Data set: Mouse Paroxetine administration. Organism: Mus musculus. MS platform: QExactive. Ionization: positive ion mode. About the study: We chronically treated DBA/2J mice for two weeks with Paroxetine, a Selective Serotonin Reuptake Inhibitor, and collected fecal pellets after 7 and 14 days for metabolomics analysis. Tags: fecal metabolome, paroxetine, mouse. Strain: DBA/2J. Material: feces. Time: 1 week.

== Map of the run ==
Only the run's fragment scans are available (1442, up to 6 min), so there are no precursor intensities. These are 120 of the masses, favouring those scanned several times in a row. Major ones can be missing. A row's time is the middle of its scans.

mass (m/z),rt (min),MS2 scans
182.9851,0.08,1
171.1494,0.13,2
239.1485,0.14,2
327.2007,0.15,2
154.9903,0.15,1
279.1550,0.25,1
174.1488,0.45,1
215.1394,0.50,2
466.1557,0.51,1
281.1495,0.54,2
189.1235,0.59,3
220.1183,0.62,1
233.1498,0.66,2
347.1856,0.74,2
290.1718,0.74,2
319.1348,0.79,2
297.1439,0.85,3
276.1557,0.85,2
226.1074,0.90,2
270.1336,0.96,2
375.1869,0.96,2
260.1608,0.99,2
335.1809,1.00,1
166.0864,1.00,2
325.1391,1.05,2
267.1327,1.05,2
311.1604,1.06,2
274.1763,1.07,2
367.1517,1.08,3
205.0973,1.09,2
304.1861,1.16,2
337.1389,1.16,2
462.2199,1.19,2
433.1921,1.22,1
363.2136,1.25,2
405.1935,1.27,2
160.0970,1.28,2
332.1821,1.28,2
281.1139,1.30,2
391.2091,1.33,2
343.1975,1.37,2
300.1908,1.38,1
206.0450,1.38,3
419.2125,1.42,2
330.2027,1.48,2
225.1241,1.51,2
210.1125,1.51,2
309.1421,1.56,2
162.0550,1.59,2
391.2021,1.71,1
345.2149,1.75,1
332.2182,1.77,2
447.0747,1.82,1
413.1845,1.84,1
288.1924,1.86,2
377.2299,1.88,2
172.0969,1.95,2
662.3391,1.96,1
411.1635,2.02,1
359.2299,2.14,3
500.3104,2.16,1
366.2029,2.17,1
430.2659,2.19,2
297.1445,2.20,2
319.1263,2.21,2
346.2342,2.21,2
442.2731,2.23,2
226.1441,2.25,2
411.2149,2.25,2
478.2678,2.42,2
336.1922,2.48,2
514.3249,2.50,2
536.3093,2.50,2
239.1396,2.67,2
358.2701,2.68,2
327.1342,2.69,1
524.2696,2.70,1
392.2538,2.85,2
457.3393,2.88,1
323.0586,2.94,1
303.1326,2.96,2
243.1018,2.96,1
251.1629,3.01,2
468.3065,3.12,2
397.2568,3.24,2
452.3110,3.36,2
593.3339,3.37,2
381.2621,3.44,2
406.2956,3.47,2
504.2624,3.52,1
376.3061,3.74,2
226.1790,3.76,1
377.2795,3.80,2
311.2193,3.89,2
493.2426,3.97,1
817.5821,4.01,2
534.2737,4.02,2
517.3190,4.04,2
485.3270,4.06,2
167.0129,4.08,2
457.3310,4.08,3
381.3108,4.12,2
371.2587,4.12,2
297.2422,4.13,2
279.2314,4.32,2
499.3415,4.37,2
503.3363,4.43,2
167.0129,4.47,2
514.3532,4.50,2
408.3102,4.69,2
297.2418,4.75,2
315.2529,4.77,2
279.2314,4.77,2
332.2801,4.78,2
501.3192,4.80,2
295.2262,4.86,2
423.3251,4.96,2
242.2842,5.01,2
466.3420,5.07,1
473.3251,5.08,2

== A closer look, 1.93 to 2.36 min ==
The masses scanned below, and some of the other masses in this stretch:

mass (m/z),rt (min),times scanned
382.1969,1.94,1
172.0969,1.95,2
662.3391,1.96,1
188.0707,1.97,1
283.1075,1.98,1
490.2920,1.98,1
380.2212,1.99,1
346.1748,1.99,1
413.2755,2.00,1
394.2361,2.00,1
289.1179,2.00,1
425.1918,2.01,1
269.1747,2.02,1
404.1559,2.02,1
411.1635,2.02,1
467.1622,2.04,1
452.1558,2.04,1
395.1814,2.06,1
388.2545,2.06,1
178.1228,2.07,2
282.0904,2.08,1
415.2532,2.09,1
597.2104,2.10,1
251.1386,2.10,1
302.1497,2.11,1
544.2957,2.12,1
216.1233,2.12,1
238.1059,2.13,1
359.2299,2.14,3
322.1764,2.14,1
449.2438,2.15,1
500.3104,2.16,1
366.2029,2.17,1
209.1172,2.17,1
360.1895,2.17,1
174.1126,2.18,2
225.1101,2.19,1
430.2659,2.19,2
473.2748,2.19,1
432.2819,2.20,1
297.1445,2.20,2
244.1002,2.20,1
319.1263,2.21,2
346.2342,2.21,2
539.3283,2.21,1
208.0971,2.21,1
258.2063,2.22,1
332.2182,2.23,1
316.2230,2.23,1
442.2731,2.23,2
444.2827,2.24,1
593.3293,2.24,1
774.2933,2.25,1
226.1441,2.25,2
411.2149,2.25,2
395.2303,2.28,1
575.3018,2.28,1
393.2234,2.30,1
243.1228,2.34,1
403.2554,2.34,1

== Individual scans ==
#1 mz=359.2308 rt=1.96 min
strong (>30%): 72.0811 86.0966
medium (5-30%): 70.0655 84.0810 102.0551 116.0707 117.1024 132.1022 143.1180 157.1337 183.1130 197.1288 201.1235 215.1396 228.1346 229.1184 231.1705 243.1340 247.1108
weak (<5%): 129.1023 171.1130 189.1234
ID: C16H31N4O5+; most likely C16H30N4O5 as [M+H]+. No structure assigned. Confidence 0.94.

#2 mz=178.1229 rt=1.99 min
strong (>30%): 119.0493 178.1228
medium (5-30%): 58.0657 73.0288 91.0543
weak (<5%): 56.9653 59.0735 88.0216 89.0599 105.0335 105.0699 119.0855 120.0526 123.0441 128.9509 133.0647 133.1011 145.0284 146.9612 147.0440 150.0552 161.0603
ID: Composition C11H16NO+; not identified further. Confidence 1.00.
Candidates for C11H16NO [M]+, with the chance of each:
(2-formylphenyl)methyl-trimethylazanium, C[N+](C)(C)Cc1ccccc1C=O 16%
trimethyl(phenacyl)azanium, C[N+](C)(C)CC(=O)c1ccccc1 9%
(3-formylphenyl)methyl-trimethylazanium, C[N+](C)(C)Cc1cccc(C=O)c1 6%
not listed 69%

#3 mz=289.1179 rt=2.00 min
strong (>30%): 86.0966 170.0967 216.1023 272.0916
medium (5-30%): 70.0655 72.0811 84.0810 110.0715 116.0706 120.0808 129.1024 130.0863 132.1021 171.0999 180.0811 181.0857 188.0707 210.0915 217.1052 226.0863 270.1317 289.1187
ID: C15H17N2O4+; most likely C15H16N2O4 as [M+H]+. No structure assigned. Confidence 0.95.
Candidates for C15H16N2O4 [M+H]+, with the chance of each:
O=C(O)CCC1NC(C(=O)O)Cc2c1[nH]c1ccccc21 38%
not listed 62%

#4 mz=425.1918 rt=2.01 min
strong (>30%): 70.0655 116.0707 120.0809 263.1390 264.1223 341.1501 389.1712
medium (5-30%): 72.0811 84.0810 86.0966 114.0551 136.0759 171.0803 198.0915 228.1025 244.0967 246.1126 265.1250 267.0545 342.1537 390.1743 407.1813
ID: C20H29N2O8+; most likely C20H28N2O8 as [M+H]+. No structure assigned. Confidence 0.94. Class: Carboxylic acids and derivatives.
Candidates for C20H28N2O8 [M+H]+, with the chance of each:
O=C(CNC(Cc1ccccc1)C(=O)N1CCCC1C(=O)O)C(O)C(O)C(O)CO (in silico) 13%
O=C(O)C1CCCN1C(=O)C(Cc1ccccc1)NCC1(O)OC(CO)C(O)C1O (in silico) 4%
not listed 83%

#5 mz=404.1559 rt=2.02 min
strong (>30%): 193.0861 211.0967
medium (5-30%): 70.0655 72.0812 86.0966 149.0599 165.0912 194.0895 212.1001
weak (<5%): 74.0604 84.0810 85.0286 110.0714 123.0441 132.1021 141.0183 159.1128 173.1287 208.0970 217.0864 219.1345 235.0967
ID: Composition C17H26NO10+; not identified further. Confidence 1.00. Class: Organooxygen compounds.

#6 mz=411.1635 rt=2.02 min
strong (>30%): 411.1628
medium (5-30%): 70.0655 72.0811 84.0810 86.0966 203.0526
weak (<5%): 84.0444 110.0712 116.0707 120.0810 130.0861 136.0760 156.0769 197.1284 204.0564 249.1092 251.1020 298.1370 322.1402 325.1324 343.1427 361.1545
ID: Neutral losses: C6H10O5 to 249.1092. Small ions: 136.0760 C8H10NO+, 86.0966 C5H12N+, 84.0810 C5H10N+, 72.0811 C4H10N+, 70.0655 C4H8N+. Possible markers: 136.0760 (tyrosine immonium), 86.0966 (leucine or isoleucine immonium), 84.0810 (lysine or pipecolate immonium).

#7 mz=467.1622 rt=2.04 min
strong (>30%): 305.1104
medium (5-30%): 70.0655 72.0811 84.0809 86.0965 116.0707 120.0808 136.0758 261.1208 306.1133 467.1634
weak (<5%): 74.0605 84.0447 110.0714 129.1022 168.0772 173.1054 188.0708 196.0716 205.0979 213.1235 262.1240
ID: Neutral losses: C6H10O5 to 305.1104. Small ions: 120.0808 C8H10N+, 116.0707 C5H10NO2+, 86.0965 C5H12N+, 72.0811 C4H10N+, 70.0655 C4H8N+. Possible markers: 86.0965 (leucine or isoleucine immonium), 70.0655 (proline immonium). Ranked ion formulas (unconfirmed): C16H27N4O12+ 0.39.

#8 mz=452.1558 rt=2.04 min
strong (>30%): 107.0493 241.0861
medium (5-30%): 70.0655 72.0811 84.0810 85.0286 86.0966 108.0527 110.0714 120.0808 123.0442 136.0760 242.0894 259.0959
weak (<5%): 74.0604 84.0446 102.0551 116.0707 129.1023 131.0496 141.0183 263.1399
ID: Composition C21H26NO10+; not identified further. Confidence 0.98.

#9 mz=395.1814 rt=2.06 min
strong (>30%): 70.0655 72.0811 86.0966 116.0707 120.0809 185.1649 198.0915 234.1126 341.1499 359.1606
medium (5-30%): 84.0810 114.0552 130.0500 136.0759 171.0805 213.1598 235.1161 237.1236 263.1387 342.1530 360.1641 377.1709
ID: C19H27N2O7+; most likely C19H26N2O7 as [M+H]+. No structure assigned. Confidence 0.91. Class: Carboxylic acids and derivatives.

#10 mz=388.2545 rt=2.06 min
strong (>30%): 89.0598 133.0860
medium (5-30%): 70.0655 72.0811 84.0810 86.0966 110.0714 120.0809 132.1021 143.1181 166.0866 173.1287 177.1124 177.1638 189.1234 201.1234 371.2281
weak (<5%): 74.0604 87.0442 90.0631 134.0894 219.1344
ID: Composition C16H38NO9+; not identified further. Confidence 0.99. Class: Organooxygen compounds.

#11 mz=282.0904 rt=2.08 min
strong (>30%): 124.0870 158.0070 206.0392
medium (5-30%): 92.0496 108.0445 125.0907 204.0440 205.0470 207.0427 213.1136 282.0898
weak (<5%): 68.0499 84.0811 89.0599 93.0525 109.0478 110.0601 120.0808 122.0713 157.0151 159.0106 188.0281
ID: Small ions: 92.0496 C6H6N+. Ranked ion formulas (unconfirmed): C12H16N3O3S+ 0.60. If right, neutral C12H15N3O3S, [M+H]+.

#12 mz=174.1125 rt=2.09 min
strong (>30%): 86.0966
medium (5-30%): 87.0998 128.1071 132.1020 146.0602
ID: Neutral formula C8H15NO3 ([M+H]+); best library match N-acetyl-l-leucine, SMILES CC(=O)NC(CC(C)C)C(=O)O. Stereochemistry is not determined. Class: Organic acids and derivatives > Carboxylic acids and derivatives.

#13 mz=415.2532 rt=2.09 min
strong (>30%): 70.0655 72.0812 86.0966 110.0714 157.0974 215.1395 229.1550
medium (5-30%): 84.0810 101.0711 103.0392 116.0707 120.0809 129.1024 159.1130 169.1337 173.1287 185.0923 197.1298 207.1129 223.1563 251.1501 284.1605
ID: C19H35N4O6+; most likely C19H34N4O6 as [M+H]+. No structure assigned. Confidence 0.91.
Candidates for C19H34N4O6 [M+H]+, with the chance of each:
CCC(C)C(NC(=O)C1CCCN1C(=O)C(NC(=O)C(N)CO)C(C)C)C(=O)O 11%
not listed 89%

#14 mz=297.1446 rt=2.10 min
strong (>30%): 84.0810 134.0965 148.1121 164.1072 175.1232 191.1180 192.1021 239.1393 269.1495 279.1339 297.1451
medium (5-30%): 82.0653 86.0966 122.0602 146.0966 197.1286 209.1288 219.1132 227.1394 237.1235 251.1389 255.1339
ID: C14H21N2O5+; most likely C14H20N2O5 as [M+H]+. No structure assigned. Confidence 0.82. Class: Carboxylic acids and derivatives.
Candidates for C14H20N2O5 [M+H]+, with the chance of each:
CC(=O)NC(CCCCn1c(C=O)ccc1CO)C(=O)O (in silico) 14%
CC(=O)NC(C(=O)O)C(O)CCCn1c(C)ccc1C=O (in silico) 3%
not listed 83%

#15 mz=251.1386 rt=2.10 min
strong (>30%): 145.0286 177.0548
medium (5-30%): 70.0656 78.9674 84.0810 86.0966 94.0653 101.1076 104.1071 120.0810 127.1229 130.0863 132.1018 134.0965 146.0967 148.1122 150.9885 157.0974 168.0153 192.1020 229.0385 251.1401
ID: Tentative composition C13H19N2O3+. Confidence 0.67.
Candidates for C13H18N2O3 [M+H]+, with the chance of each:
COc1cc(C=CC(=O)NCCCN)ccc1O 32%
not listed 68%

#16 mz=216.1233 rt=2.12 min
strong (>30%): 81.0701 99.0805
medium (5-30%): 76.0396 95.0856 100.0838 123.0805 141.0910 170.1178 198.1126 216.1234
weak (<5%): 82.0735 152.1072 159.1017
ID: Composition C10H18NO4+; not identified further. Confidence 1.00. Class: Carboxylic acids and derivatives.
Candidates for C10H17NO4 [M+H]+, with the chance of each:
CC1CCCC(CC(=O)NCC(=O)O)O1 (in silico) 9%
2-[(2,4,5-trimethyloxolane-3-carbonyl)amino]acetic acid, CC1OC(C)C(C(=O)NCC(=O)O)C1C 3%
not listed 88%

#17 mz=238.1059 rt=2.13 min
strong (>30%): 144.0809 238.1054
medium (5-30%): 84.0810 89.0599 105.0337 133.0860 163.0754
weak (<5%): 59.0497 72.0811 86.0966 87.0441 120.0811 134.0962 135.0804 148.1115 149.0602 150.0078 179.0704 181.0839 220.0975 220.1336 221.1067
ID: Composition C10H17NNaO4+; not identified further. Confidence 0.92. Class: Carboxylic acids and derivatives. Another ion of the same compound would help confirm this.

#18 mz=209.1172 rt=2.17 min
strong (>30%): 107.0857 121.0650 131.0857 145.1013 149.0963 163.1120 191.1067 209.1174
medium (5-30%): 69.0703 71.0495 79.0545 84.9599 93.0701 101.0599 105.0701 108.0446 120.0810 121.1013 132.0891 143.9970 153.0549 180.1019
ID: Level 4: C12H17O3+.

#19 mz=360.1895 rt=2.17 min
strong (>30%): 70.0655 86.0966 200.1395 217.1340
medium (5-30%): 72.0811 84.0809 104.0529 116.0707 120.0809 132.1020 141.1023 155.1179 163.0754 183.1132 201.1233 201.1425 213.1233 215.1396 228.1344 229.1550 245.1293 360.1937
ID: Small ions: 120.0809 C8H10N+, 116.0707 C5H10NO2+, 86.0966 C5H12N+, 72.0811 C4H10N+, 70.0655 C4H8N+. Possible markers: 120.0809 (phenylalanine immonium), 86.0966 (leucine or isoleucine immonium), 70.0655 (proline immonium).

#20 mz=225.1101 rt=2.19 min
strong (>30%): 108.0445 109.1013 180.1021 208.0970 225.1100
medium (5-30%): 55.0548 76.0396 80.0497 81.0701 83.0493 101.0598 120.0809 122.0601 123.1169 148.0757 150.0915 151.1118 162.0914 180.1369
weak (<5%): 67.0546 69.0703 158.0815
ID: Small ions: 123.1169 C9H15+, 120.0809 C8H10N+, 109.1013 C8H13+, 80.0497 C5H6N+, 76.0396 C2H6NO2+.

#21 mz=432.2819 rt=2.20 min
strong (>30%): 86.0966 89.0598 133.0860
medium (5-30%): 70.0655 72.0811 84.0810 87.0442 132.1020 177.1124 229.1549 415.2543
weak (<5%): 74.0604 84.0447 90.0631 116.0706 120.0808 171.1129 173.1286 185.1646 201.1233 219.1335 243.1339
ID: Composition C18H42NO10+; not identified further. Confidence 1.00. Class: Organooxygen compounds.

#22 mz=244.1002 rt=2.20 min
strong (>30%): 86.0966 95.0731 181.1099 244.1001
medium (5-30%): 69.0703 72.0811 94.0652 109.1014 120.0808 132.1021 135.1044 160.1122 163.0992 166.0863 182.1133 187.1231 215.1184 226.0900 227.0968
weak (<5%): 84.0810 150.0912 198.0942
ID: Neutral losses: H2O to 226.0900. C11H18NO3S+; most likely C11H17NO3S as [M+H]+. No structure assigned. Confidence 0.80.

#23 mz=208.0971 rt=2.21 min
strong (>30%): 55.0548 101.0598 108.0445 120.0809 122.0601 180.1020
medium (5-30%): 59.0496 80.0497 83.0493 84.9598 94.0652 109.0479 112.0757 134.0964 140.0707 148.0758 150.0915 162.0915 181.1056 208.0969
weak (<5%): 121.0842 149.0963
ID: Composition C11H14NO3+; not identified further. Confidence 0.99.

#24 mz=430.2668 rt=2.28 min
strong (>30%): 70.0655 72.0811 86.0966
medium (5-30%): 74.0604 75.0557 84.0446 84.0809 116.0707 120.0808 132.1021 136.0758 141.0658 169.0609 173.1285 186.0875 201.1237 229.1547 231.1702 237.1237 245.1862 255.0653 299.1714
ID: C19H36N5O6+; most likely C19H35N5O6 as [M+H]+. No structure assigned. Confidence 0.92.

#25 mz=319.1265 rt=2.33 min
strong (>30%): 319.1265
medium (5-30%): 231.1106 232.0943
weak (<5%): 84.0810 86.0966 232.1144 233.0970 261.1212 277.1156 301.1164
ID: This mass peaks at the same time as that of scan 14, and the two masses fit one molecule, C14H20N2O5, as [M+H]+ there and [M+Na]+ here. That would make the ion C14H20N2NaO5+.

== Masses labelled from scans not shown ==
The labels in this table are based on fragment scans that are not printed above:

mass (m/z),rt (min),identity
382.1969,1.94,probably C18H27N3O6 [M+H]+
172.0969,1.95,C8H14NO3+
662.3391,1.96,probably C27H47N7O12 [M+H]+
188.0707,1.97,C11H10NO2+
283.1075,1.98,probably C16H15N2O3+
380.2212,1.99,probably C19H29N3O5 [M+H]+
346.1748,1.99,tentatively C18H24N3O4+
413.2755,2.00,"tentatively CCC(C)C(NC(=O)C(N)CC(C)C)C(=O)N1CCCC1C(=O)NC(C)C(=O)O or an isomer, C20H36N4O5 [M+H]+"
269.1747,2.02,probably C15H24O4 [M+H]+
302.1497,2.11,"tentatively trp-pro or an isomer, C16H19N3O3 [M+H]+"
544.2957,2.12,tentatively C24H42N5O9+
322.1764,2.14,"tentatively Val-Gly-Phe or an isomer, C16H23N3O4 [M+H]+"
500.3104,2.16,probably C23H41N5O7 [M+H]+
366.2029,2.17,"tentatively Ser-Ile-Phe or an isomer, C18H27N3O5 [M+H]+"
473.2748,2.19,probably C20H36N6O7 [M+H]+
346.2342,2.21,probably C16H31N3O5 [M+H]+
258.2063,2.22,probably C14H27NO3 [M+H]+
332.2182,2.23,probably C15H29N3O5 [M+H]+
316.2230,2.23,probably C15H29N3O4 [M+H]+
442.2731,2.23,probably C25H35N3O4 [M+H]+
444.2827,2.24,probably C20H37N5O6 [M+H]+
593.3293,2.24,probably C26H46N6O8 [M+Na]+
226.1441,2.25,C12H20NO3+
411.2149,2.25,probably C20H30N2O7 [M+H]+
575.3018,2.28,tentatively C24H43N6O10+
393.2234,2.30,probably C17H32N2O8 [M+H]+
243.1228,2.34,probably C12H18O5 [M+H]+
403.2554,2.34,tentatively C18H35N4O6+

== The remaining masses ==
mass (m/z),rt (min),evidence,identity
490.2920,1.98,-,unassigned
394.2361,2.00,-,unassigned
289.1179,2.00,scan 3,probably C15H16N2O4 [M+H]+
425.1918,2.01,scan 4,probably C20H28N2O8 [M+H]+
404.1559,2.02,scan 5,C17H26NO10+
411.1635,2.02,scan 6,unassigned
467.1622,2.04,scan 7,unassigned
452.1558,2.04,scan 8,C21H26NO10+
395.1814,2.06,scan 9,probably C19H26N2O7 [M+H]+
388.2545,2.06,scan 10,C16H38NO9+
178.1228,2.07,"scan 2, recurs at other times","C11H16NO+ (perhaps background, or a peak's tail)"
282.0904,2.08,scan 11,unassigned
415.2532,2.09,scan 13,probably C19H34N4O6 [M+H]+
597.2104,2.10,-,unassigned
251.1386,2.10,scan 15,tentatively C13H19N2O3+
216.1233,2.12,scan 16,C10H18NO4+
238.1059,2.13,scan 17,probably C10H17NNaO4+
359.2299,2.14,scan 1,probably C16H30N4O5 [M+H]+
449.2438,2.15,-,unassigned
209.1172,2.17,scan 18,C12H17O3+
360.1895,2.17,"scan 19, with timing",probably [M+2Na-H]+ of the molecule that gives 316.2230 (C15H29N3O4)
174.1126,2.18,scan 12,"putatively N-acetyl-l-leucine or an isomer, C8H15NO3 [M+H]+"
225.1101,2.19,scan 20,unassigned
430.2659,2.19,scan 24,probably C19H35N5O6 [M+H]+
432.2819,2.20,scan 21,C18H42NO10+
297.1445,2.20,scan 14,probably C14H20N2O5 [M+H]+
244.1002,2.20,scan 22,probably C11H17NO3S [M+H]+
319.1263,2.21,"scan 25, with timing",probably [M+Na]+ of the molecule that gives 297.1445 (C14H20N2O5)
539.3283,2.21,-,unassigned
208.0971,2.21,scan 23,C11H14NO3+
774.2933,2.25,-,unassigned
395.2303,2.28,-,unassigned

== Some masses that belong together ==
- At 2.20 min, 2 masses probably come from one molecule, C14H20N2O5: 297.1445 [M+H]+ and 319.1263 [M+Na]+.
- At 2.23 min, 2 masses probably come from one molecule, C15H29N3O4: 316.2230 [M+H]+ and 360.1895 [M+2Na-H]+.